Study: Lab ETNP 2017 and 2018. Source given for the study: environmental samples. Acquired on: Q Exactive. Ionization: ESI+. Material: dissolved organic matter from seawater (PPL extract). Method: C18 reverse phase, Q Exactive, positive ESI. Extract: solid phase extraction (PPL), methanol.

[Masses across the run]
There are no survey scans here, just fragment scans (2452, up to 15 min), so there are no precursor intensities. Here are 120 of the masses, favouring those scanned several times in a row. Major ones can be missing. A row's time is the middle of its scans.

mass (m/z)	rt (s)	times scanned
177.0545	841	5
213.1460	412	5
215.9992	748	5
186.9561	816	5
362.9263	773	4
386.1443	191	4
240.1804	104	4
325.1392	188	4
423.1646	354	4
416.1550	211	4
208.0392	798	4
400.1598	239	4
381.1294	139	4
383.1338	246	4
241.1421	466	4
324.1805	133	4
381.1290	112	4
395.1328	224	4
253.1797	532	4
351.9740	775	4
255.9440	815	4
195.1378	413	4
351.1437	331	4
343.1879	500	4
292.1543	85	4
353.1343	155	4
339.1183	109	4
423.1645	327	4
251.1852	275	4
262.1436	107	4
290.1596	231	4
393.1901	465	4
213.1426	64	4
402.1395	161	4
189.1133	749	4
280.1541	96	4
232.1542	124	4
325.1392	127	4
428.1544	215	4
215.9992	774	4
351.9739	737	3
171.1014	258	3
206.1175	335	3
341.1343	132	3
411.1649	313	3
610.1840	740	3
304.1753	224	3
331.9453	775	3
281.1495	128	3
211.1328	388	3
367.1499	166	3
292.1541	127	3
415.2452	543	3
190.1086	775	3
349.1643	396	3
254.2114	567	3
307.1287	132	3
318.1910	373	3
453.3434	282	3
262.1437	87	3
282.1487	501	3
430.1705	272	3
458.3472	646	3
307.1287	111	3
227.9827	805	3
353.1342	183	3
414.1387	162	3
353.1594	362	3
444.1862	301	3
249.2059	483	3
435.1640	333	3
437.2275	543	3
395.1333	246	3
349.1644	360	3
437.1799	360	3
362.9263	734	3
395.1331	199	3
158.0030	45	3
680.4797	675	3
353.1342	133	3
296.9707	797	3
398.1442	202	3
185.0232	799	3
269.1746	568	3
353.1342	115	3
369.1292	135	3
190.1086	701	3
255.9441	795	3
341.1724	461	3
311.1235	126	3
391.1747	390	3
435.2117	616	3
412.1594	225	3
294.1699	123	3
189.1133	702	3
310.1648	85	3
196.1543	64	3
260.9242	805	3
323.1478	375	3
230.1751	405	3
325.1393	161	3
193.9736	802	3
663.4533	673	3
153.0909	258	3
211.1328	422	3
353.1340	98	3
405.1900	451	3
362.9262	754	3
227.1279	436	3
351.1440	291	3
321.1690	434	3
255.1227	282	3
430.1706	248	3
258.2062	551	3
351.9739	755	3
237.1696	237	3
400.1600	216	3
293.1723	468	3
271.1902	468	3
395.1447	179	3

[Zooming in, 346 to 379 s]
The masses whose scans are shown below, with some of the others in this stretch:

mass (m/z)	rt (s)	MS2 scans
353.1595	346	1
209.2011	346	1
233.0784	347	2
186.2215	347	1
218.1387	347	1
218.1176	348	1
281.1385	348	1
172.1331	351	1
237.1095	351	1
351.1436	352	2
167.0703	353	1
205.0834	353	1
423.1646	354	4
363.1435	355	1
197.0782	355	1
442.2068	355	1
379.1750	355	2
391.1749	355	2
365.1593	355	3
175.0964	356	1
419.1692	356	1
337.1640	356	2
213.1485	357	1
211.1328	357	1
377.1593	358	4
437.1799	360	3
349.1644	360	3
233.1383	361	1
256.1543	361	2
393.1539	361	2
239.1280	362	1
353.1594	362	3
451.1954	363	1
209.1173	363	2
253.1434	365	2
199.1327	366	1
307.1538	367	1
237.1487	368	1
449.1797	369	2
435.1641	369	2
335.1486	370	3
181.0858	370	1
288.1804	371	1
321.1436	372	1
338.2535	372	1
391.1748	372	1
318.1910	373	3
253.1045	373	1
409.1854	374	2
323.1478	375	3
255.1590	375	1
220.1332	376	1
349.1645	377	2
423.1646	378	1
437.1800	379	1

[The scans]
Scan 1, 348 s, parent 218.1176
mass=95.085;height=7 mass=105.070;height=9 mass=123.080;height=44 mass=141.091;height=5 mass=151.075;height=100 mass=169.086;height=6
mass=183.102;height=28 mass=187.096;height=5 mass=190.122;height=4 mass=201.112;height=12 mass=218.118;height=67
The ion is C13H16NO2+. (p = 1.00).
Peaks: 95.085 = C7H11+; 105.070 = C8H9+; 123.080 = C8H11O+ loss of C5H5NO; 141.091 = C8H13O2+ loss of C5H3N; 151.075 = C9H11O2+ loss of C4H5N; 190.122 = C12H16NO+ loss of CO; 218.118 = C13H16NO2+ precursor

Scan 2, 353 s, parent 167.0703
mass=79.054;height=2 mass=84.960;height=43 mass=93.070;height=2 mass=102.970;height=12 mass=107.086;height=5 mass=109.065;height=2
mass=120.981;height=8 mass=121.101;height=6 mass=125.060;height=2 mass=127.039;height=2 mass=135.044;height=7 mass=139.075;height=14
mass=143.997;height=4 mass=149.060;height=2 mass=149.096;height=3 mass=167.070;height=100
C9H11O3+; most likely C9H10O3 as [M+H]+. No structure assigned.

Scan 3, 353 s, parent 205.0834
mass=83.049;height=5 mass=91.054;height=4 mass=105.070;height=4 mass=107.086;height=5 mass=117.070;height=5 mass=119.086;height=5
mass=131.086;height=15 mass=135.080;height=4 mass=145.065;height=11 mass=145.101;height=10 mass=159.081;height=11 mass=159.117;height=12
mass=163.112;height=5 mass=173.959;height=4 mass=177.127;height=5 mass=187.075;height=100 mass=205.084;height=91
Ion formula probably C10H14NaO3+.

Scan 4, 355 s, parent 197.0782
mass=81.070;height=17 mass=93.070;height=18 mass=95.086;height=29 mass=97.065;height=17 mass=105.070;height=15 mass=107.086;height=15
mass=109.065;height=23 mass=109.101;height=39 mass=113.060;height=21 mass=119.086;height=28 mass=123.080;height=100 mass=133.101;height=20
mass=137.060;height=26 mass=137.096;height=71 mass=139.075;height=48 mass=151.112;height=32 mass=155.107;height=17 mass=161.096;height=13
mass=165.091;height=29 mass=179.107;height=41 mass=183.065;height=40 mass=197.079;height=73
C8H14NaO4+; most likely C8H14O4 as [M+Na]+. No structure assigned. (p = 0.72).
Peaks: 81.070 = C6H9+; 93.070 = C7H9+; 95.086 = C7H11+; 97.065 = C6H9O+; 105.070 = C8H9+; 109.065 = C7H9O+; 113.060 = C6H9O2+ loss of C2H5NaO2; 123.080 = C8H11O+; 137.060 = C8H9O2+; 139.075 = C8H11O2+; 197.079 = C8H14NaO4+ precursor

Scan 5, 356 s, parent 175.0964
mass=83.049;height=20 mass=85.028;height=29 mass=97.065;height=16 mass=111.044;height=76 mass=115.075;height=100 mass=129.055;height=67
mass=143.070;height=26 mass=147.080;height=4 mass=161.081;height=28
Elutes with scan 4, and the two masses fit one molecule, C8H14O4, as [M+Na]+ there and [M+H]+ here. [M+H]+ of C8H14O4, probably Dimethyl adipate, COC(=O)CCCCC(=O)OC. (p = 0.74).
Possible structures for C8H14O4 [M+H]+ (probability): Dimethyl adipate, COC(=O)CCCCC(=O)OC, p=0.74; something else, p=0.26
Peaks: 83.049 = C5H7O+ loss of C3H8O3; 85.028 = C4H5O2+ loss of C4H10O2; 97.065 = C6H9O+ loss of C2H6O3; 111.044 = C6H7O2+; 115.075 = C6H11O2+ (piece *CCCCC(=O)OC); 129.055 = C6H9O3+ loss of C2H6O; 143.070 = C7H11O3+ loss of CH4O; 161.081 = C7H13O4+ loss of CH2

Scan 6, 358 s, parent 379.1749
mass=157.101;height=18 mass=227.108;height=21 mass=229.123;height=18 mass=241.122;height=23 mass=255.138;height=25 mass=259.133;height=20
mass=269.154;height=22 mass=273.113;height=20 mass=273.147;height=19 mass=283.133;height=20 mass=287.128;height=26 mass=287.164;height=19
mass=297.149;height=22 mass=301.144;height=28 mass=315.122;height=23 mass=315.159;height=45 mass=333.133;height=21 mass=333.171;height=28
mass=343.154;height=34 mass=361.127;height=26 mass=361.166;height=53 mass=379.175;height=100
C20H27O7+; most likely C20H26O7 as [M+H]+. No structure assigned. (p = 0.92).
Peaks: 157.101 = C12H13+; 229.123 = C15H17O2+; 241.122 = C16H17O2+; 255.138 = C17H19O2+; 259.133 = C16H19O3+; 269.154 = C18H21O2+; 273.113 = C16H17O4+; 283.133 = C18H19O3+; 287.128 = C17H19O4+ loss of C3H8O3; 287.164 = C18H23O3+ loss of C2H4O4; 297.149 = C19H21O3+; 301.144 = C18H21O4+ loss of C2H6O3; 315.122 = C18H19O5+; 315.159 = C19H23O4+ loss of CH2O2 + H2O; 333.133 = C18H21O6+ loss of C2H6O; 333.171 = C19H25O5+ loss of CH2O2; 343.154 = C20H23O5+ loss of 2 H2O; 361.166 = C20H25O6+ loss of H2O; 379.175 = C20H27O7+ precursor

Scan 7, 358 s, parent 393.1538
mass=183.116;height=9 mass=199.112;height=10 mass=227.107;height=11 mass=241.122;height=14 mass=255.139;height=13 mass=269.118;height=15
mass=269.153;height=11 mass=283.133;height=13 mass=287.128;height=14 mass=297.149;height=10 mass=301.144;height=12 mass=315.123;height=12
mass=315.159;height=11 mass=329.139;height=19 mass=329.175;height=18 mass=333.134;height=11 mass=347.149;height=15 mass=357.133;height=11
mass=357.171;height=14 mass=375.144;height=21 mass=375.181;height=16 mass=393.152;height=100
The ion is C20H25O8+. (p = 1.00).
Peaks: 183.116 = C14H15+; 199.112 = C14H15O+; 227.107 = C15H15O2+; 241.122 = C16H17O2+; 255.139 = C17H19O2+; 269.118 = C17H17O3+; 283.133 = C18H19O3+; 287.128 = C17H19O4+; 297.149 = C19H21O3+ loss of CH4O5; 301.144 = C18H21O4+ loss of C2H4O4; 315.123 = C18H19O5+ loss of C2H6O3; 315.159 = C19H23O4+ loss of CH2O4; 329.139 = C19H21O5+ loss of CH2O2 + H2O; 333.134 = C18H21O6+ loss of C2H4O2; 347.149 = C19H23O6+ loss of CH2O2; 357.133 = C20H21O6+ loss of 2 H2O; 375.144 = C20H23O7+ loss of H2O; 393.152 = C20H25O8+ precursor

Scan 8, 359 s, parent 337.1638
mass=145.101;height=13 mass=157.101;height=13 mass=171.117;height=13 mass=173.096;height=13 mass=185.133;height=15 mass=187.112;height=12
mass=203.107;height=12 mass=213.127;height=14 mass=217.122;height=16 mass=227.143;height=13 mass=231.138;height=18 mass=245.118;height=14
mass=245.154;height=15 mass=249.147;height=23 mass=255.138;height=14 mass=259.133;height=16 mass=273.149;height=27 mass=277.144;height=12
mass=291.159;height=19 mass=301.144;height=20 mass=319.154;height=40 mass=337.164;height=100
C18H25O6+; most likely C18H24O6 as [M+H]+. No structure assigned. (p = 0.94).
Peaks: 145.101 = C11H13+; 157.101 = C12H13+; 171.117 = C13H15+; 173.096 = C12H13O+; 185.133 = C14H17+; 187.112 = C13H15O+; 203.107 = C13H15O2+; 213.127 = C15H17O+; 217.122 = C14H17O2+; 227.143 = C16H19O+; 231.138 = C15H19O2+; 245.118 = C15H17O3+ loss of C3H8O3; 245.154 = C16H21O2+ loss of C2H4O4; 255.138 = C17H19O2+; 259.133 = C16H19O3+ loss of C2H6O3; 273.149 = C17H21O3+ loss of CH2O2 + H2O; 277.144 = C16H21O4+ loss of C2H4O2; 291.159 = C17H23O4+ loss of CH2O2; 301.144 = C18H21O4+ loss of 2 H2O; 319.154 = C18H23O5+ loss of H2O; 337.164 = C18H25O6+ precursor

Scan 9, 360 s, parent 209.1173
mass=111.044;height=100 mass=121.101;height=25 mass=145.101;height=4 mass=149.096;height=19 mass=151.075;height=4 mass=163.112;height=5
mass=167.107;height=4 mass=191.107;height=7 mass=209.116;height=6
The ion is C12H17O3+. (p = 1.00).
Peaks: 111.044 = C6H7O2+ loss of C6H10O; 121.101 = C9H13+ loss of C3H4O3; 145.101 = C11H13+ loss of CH2O2 + H2O; 149.096 = C10H13O+ loss of C2H4O2; 151.075 = C9H11O2+ loss of C3H6O; 163.112 = C11H15O+ loss of CH2O2; 167.107 = C10H15O2+ loss of C2H2O; 191.107 = C12H15O2+ loss of H2O; 209.116 = C12H17O3+ precursor

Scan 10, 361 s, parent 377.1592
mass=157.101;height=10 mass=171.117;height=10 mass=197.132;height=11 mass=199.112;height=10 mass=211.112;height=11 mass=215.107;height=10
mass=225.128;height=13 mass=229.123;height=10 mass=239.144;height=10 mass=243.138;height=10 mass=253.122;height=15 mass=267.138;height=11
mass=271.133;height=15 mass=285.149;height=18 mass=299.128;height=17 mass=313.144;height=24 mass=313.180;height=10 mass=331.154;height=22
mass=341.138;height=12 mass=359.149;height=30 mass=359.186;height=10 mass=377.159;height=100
The ion is C20H25O7+. (p = 1.00).
Peaks: 157.101 = C12H13+; 171.117 = C13H15+; 197.132 = C15H17+; 199.112 = C14H15O+; 211.112 = C15H15O+; 215.107 = C14H15O2+; 225.128 = C16H17O+; 229.123 = C15H17O2+; 239.144 = C17H19O+; 243.138 = C16H19O2+; 253.122 = C17H17O2+; 267.138 = C18H19O2+; 271.133 = C17H19O3+; 285.149 = C18H21O3+ loss of C2H4O4; 299.128 = C18H19O4+ loss of C2H6O3; 313.144 = C19H21O4+ loss of CH2O2 + H2O; 331.154 = C19H23O5+ loss of CH2O2; 341.138 = C20H21O5+ loss of 2 H2O; 359.149 = C20H23O6+ loss of H2O; 377.159 = C20H25O7+ precursor

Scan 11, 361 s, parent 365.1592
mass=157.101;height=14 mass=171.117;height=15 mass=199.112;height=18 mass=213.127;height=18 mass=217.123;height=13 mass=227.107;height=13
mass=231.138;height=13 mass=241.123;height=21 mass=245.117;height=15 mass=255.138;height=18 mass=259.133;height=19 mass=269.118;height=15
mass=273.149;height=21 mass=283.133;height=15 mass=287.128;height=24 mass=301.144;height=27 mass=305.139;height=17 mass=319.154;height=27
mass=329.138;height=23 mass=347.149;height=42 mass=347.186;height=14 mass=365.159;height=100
C19H25O7+; most likely C19H24O7 as [M+H]+. No structure assigned. (p = 0.89).
Peaks: 157.101 = C12H13+; 171.117 = C13H15+; 199.112 = C14H15O+; 213.127 = C15H17O+; 217.123 = C14H17O2+; 227.107 = C15H15O2+; 231.138 = C15H19O2+; 241.123 = C16H17O2+; 245.117 = C15H17O3+; 255.138 = C17H19O2+; 259.133 = C16H19O3+; 269.118 = C17H17O3+; 273.149 = C17H21O3+ loss of C2H4O4; 283.133 = C18H19O3+; 287.128 = C17H19O4+ loss of C2H6O3; 301.144 = C18H21O4+ loss of CH2O2 + H2O; 305.139 = C17H21O5+ loss of C2H4O2; 319.154 = C18H23O5+ loss of CH2O2; 329.138 = C19H21O5+ loss of 2 H2O; 347.149 = C19H23O6+ loss of H2O; 365.159 = C19H25O7+ precursor

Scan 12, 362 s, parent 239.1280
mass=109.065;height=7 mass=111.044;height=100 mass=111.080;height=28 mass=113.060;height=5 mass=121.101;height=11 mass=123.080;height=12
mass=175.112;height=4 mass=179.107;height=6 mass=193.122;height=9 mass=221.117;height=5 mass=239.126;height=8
The ion is C13H19O4+. (p = 1.00).
Peaks: 109.065 = C7H9O+; 111.044 = C6H7O2+; 111.080 = C7H11O+; 113.060 = C6H9O2+; 121.101 = C9H13+; 123.080 = C8H11O+; 175.112 = C12H15O+ loss of CH2O2 + H2O; 179.107 = C11H15O2+ loss of C2H4O2; 193.122 = C12H17O2+ loss of CH2O2; 221.117 = C13H17O3+ loss of H2O; 239.126 = C13H19O4+ precursor

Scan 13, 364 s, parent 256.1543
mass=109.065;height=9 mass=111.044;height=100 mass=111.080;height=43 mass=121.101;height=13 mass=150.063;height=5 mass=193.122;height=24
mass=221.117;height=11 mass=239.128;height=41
C13H22NO4+; most likely C13H18O4 as [M+NH4]+. No structure assigned. (p = 0.98).
Peaks: 109.065 = C7H9O+; 111.044 = C6H7O2+; 111.080 = C7H11O+; 121.101 = C9H13+; 193.122 = C12H17O2+ loss of CH5NO2; 221.117 = C13H17O3+ loss of H2O + NH3; 239.128 = C13H19O4+ loss of NH3

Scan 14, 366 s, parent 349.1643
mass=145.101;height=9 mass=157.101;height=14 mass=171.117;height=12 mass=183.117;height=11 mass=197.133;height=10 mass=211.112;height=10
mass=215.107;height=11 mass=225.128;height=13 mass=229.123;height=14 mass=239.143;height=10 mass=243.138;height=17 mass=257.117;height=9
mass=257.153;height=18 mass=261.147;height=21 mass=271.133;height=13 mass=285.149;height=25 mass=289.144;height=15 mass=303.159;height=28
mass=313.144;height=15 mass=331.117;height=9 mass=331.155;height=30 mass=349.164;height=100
The ion is C19H25O6+. (p = 1.00).
Peaks: 145.101 = C11H13+; 157.101 = C12H13+; 171.117 = C13H15+; 183.117 = C14H15+; 197.133 = C15H17+; 211.112 = C15H15O+; 215.107 = C14H15O2+; 225.128 = C16H17O+; 229.123 = C15H17O2+; 239.143 = C17H19O+; 243.138 = C16H19O2+; 257.117 = C16H17O3+ loss of C3H8O3; 257.153 = C17H21O2+ loss of C2H4O4; 271.133 = C17H19O3+ loss of C2H6O3; 285.149 = C18H21O3+ loss of CH2O2 + H2O; 289.144 = C17H21O4+ loss of C2H4O2; 303.159 = C18H23O4+ loss of CH2O2; 313.144 = C19H21O4+ loss of 2 H2O; 331.155 = C19H23O5+ loss of H2O; 349.164 = C19H25O6+ precursor

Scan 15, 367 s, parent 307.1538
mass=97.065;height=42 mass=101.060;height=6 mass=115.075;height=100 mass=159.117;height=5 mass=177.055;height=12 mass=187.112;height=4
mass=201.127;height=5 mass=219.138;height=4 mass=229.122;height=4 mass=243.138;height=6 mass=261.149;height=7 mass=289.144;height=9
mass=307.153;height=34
The ion is C17H23O5+. (p = 1.00).
Peaks: 97.065 = C6H9O+; 101.060 = C5H9O2+; 115.075 = C6H11O2+; 159.117 = C12H15+; 177.055 = C10H9O3+; 187.112 = C13H15O+; 201.127 = C14H17O+; 219.138 = C14H19O2+ loss of C3H4O3; 229.122 = C15H17O2+ loss of C2H6O3; 243.138 = C16H19O2+ loss of CH2O2 + H2O; 261.149 = C16H21O3+ loss of CH2O2; 289.144 = C17H21O4+ loss of H2O; 307.153 = C17H23O5+ precursor

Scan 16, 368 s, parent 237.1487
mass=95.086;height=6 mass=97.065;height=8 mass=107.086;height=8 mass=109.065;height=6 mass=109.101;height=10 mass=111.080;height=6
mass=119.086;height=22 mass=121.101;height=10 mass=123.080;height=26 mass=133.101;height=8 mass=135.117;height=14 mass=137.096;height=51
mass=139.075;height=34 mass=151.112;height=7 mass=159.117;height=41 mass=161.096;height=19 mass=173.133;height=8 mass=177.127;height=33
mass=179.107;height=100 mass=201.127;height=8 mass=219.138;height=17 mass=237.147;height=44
C14H21O3+; most likely C14H20O3 as [M+H]+. No structure assigned. (p = 0.86).
Possible structures for C14H20O3 [M+H]+ (probability): CC(=O)C=C(C)C12OOC(C=C1C)CC2(C)C, p=0.39; CC(=O)C=C(C)C12OC1(C)C1OC1CC2(C)C, p=0.07; CC(=O)C=CC12OC1(C)C1(CCC2(C)C)CO1, p=0.05; something else, p=0.49
Peaks: 95.086 = C7H11+; 97.065 = C6H9O+; 107.086 = C8H11+; 109.065 = C7H9O+; 109.101 = C8H13+; 111.080 = C7H11O+; 119.086 = C9H11+; 121.101 = C9H13+; 123.080 = C8H11O+; 133.101 = C10H13+; 135.117 = C10H15+; 137.096 = C9H13O+; 139.075 = C8H11O2+ loss of C6H10O; 151.112 = C10H15O+ loss of C4H6O2; 159.117 = C12H15+ loss of C2H6O3; 161.096 = C11H13O+ loss of C3H8O2; 173.133 = C13H17+ loss of CH2O2 + H2O; 177.127 = C12H17O+ loss of C2H4O2; 179.107 = C11H15O2+ loss of C3H6O; 201.127 = C14H17O+ loss of 2 H2O; 219.138 = C14H19O2+ loss of H2O; 237.147 = C14H21O3+ precursor

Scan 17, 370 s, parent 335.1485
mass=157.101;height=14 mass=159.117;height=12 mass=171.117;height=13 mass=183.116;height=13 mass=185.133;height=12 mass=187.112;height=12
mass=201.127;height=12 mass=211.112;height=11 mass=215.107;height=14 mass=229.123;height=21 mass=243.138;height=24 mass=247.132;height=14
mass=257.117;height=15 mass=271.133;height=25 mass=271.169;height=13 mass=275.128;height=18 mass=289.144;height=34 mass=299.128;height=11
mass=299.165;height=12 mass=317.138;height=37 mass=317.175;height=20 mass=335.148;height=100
The ion is C18H23O6+. (p = 1.00).
Peaks: 157.101 = C12H13+; 159.117 = C12H15+; 171.117 = C13H15+; 183.116 = C14H15+; 185.133 = C14H17+; 187.112 = C13H15O+; 201.127 = C14H17O+; 211.112 = C15H15O+; 215.107 = C14H15O2+; 229.123 = C15H17O2+; 243.138 = C16H19O2+ loss of C2H4O4; 247.132 = C15H19O3+ loss of C3H4O3; 257.117 = C16H17O3+ loss of C2H6O3; 271.133 = C17H19O3+ loss of CH2O2 + H2O; 275.128 = C16H19O4+ loss of C2H4O2; 289.144 = C17H21O4+ loss of CH2O2; 299.128 = C18H19O4+ loss of 2 H2O; 317.138 = C18H21O5+ loss of H2O; 335.148 = C18H23O6+ precursor

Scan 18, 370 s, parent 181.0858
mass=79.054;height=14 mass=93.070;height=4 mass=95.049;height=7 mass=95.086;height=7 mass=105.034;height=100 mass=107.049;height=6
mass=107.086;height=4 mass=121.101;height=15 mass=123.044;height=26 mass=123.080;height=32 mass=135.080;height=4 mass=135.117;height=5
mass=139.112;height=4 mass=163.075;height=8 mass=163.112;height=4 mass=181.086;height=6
C10H13O3+; most likely C10H12O3 as [M+H]+. No structure assigned. (p = 0.97).
Peaks: 79.054 = C6H7+; 93.070 = C7H9+ loss of C3H4O3; 95.049 = C6H7O+ loss of C4H6O2; 95.086 = C7H11+ loss of C3H2O3; 105.034 = C7H5O+ loss of C3H8O2; 107.049 = C7H7O+ loss of C3H6O2; 107.086 = C8H11+ loss of C2H2O3; 123.044 = C7H7O2+ loss of C3H6O; 123.080 = C8H11O+ loss of C2H2O2; 135.080 = C9H11O+ loss of CH2O2; 163.075 = C10H11O2+ loss of H2O; 181.086 = C10H13O3+ precursor

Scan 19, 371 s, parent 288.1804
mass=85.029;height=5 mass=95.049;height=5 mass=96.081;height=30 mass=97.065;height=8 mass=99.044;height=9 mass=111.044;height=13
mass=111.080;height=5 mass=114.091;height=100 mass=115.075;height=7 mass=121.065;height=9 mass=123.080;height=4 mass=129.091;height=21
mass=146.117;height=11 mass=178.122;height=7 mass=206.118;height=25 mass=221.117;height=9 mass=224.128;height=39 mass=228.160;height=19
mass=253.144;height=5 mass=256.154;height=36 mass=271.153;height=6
The ion is C14H26NO5+. (p = 1.00).
Peaks: 85.029 = C4H5O2+; 95.049 = C6H7O+; 96.081 = C6H10N+; 97.065 = C6H9O+; 99.044 = C5H7O2+; 111.044 = C6H7O2+; 111.080 = C7H11O+; 114.091 = C6H12NO+; 115.075 = C6H11O2+; 121.065 = C8H9O+; 123.080 = C8H11O+; 129.091 = C7H13O2+; 146.117 = C7H16NO2+; 178.122 = C11H16NO+; 206.118 = C12H16NO2+; 221.117 = C13H17O3+; 224.128 = C12H18NO3+; 228.160 = C12H22NO3+ loss of C2H4O2; 253.144 = C14H21O4+ loss of H2O + NH3; 256.154 = C13H22NO4+ loss of CH4O; 271.153 = C14H23O5+ loss of NH3

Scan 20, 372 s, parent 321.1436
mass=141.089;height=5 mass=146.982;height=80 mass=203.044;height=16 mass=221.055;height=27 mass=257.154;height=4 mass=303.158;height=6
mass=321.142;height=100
Likely Bis(2-butoxyethyl) hydrogen phosphate, CCCCOCCOP(=O)(O)OCCOCCCC or a close isomer (C12H27O6P, [M+Na]+). (p = 0.87). Class: Organic phosphoric acids and derivatives.
Possible structures for C12H27O6P [M+Na]+ (probability): Bis(2-butoxyethyl) hydrogen phosphate, CCCCOCCOP(=O)(O)OCCOCCCC, p=0.39; something else, p=0.61
Peaks: 141.089 = C6H14NaO2+; 146.982 = C2H5NaO4P+; 203.044 = C6H13NaO4P+; 221.055 = C6H15NaO5P+; 321.142 = C12H27NaO6P+ precursor

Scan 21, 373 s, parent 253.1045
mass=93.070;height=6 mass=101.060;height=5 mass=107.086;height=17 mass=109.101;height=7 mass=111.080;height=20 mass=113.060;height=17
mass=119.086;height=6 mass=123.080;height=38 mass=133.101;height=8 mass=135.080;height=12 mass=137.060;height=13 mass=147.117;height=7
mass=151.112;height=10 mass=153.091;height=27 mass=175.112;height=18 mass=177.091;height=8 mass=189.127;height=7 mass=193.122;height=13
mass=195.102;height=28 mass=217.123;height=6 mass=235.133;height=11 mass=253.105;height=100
C11H18NaO5+; most likely C11H18O5 as [M+Na]+. No structure assigned. (p = 0.73).
Peaks: 93.070 = C7H9+; 101.060 = C5H9O2+; 107.086 = C8H11+; 109.101 = C8H13+; 111.080 = C7H11O+; 113.060 = C6H9O2+; 119.086 = C9H11+; 123.080 = C8H11O+; 133.101 = C10H13+; 135.080 = C9H11O+; 137.060 = C8H9O2+; 151.112 = C10H15O+; 153.091 = C9H13O2+; 177.091 = C11H13O2+; 195.102 = C11H15O3+; 253.105 = C11H18NaO5+ precursor

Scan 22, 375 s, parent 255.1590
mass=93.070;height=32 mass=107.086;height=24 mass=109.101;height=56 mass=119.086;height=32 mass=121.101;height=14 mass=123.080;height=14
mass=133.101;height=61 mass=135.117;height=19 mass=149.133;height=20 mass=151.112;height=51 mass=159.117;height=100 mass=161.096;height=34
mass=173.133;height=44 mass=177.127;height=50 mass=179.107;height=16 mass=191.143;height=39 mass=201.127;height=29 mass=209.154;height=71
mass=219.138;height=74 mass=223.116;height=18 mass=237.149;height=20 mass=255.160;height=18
C14H23O4+; most likely C14H22O4 as [M+H]+. No structure assigned. (p = 0.86).
Possible structures for C14H22O4 [M+H]+ (probability): CC1CCC2C(C)OC3OC4(C)CCC1C32OO4, p=0.11; something else, p=0.89
Peaks: 93.070 = C7H9+; 107.086 = C8H11+; 109.101 = C8H13+; 119.086 = C9H11+; 121.101 = C9H13+; 123.080 = C8H11O+; 133.101 = C10H13+; 135.117 = C10H15+; 149.133 = C11H17+; 151.112 = C10H15O+; 159.117 = C12H15+; 161.096 = C11H13O+; 173.133 = C13H17+; 177.127 = C12H17O+ loss of C2H6O3; 179.107 = C11H15O2+ loss of C3H8O2; 191.143 = C13H19O+ loss of CH2O2 + H2O; 201.127 = C14H17O+ loss of 3 H2O; 209.154 = C13H21O2+ loss of CH2O2; 219.138 = C14H19O2+ loss of 2 H2O; 237.149 = C14H21O3+ loss of H2O; 255.160 = C14H23O4+ precursor

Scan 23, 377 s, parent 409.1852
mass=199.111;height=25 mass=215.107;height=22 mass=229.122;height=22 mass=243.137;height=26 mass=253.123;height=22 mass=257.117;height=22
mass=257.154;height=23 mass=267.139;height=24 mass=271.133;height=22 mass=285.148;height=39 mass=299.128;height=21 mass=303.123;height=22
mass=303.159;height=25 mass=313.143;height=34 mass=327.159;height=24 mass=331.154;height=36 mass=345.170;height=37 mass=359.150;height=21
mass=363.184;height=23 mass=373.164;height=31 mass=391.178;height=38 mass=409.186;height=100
C21H29O8+; most likely C21H28O8 as [M+H]+. No structure assigned. (p = 0.94).
Peaks: 199.111 = C14H15O+; 215.107 = C14H15O2+; 229.122 = C15H17O2+; 243.137 = C16H19O2+; 257.117 = C16H17O3+; 257.154 = C17H21O2+; 267.139 = C18H19O2+; 271.133 = C17H19O3+; 285.148 = C18H21O3+; 299.128 = C18H19O4+; 303.123 = C17H19O5+; 303.159 = C18H23O4+; 313.143 = C19H21O4+; 327.159 = C20H23O4+; 331.154 = C19H23O5+ loss of C2H6O3; 345.170 = C20H25O5+ loss of CH2O2 + H2O; 359.150 = C20H23O6+; 373.164 = C21H25O6+ loss of 2 H2O; 409.186 = C21H29O8+ precursor

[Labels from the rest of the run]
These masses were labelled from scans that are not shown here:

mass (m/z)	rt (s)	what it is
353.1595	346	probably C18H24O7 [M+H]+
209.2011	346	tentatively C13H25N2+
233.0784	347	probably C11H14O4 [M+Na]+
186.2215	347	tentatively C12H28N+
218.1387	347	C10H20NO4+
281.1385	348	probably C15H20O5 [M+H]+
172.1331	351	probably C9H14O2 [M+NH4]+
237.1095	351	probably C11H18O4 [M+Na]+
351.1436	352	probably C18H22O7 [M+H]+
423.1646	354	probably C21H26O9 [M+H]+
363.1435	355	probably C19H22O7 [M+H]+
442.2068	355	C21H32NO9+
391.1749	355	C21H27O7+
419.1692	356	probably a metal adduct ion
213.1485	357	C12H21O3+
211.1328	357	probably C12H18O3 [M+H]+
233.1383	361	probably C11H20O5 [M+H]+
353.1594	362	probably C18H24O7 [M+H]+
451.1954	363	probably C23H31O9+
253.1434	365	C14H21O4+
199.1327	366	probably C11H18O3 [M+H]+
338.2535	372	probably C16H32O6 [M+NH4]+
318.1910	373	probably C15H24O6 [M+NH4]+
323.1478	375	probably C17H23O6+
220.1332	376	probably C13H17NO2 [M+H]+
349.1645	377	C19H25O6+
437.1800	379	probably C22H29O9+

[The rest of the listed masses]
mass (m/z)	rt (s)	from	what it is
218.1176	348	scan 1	C13H16NO2+
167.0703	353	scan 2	probably C9H10O3 [M+H]+
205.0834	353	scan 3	tentatively C10H14NaO3+
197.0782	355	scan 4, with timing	probably [M+Na]+ of the molecule that gives 175.0964 (likely Dimethyl adipate), usually a lab contaminant
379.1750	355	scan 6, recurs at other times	probably C20H26O7 [M+H]+ (perhaps background, or a peak's tail)
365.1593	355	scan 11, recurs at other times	probably C19H24O7 [M+H]+ (perhaps background, or a peak's tail)
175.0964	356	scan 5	likely Dimethyl adipate, C8H14O4 [M+H]+, usually a lab contaminant
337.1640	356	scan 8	probably C18H24O6 [M+H]+
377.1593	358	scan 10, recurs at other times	C20H25O7+ (perhaps background, or a peak's tail)
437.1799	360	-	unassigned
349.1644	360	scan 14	C19H25O6+
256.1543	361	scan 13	probably C13H18O4 [M+NH4]+
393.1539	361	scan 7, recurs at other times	C20H25O8+ (perhaps background, or a peak's tail)
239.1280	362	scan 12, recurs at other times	C13H19O4+ (perhaps background, or a peak's tail)
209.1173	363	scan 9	C12H17O3+
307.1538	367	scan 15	C17H23O5+
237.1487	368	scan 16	probably C14H20O3 [M+H]+
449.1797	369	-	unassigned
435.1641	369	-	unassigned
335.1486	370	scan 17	C18H23O6+
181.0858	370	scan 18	probably C10H12O3 [M+H]+
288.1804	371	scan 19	C14H26NO5+
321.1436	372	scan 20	likely Bis(2-butoxyethyl) hydrogen phosphate or an isomer, C12H27O6P [M+Na]+, usually a lab contaminant
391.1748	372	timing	probably [M+H-H2O]+ of the molecule that gives 409.1854 (C21H28O8)
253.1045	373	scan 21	probably C11H18O5 [M+Na]+
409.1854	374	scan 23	probably C21H28O8 [M+H]+
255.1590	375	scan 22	probably C14H22O4 [M+H]+
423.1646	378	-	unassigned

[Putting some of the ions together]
- At 356 s, 2 masses probably come from one molecule, likely Dimethyl adipate (C8H14O4), usually a lab contaminant: 175.0964 [M+H]+ and 197.0782 [M+Na]+.
- At 374 s, 2 masses probably come from one molecule, C21H28O8: 409.1854 [M+H]+ and 391.1748 [M+H-H2O]+.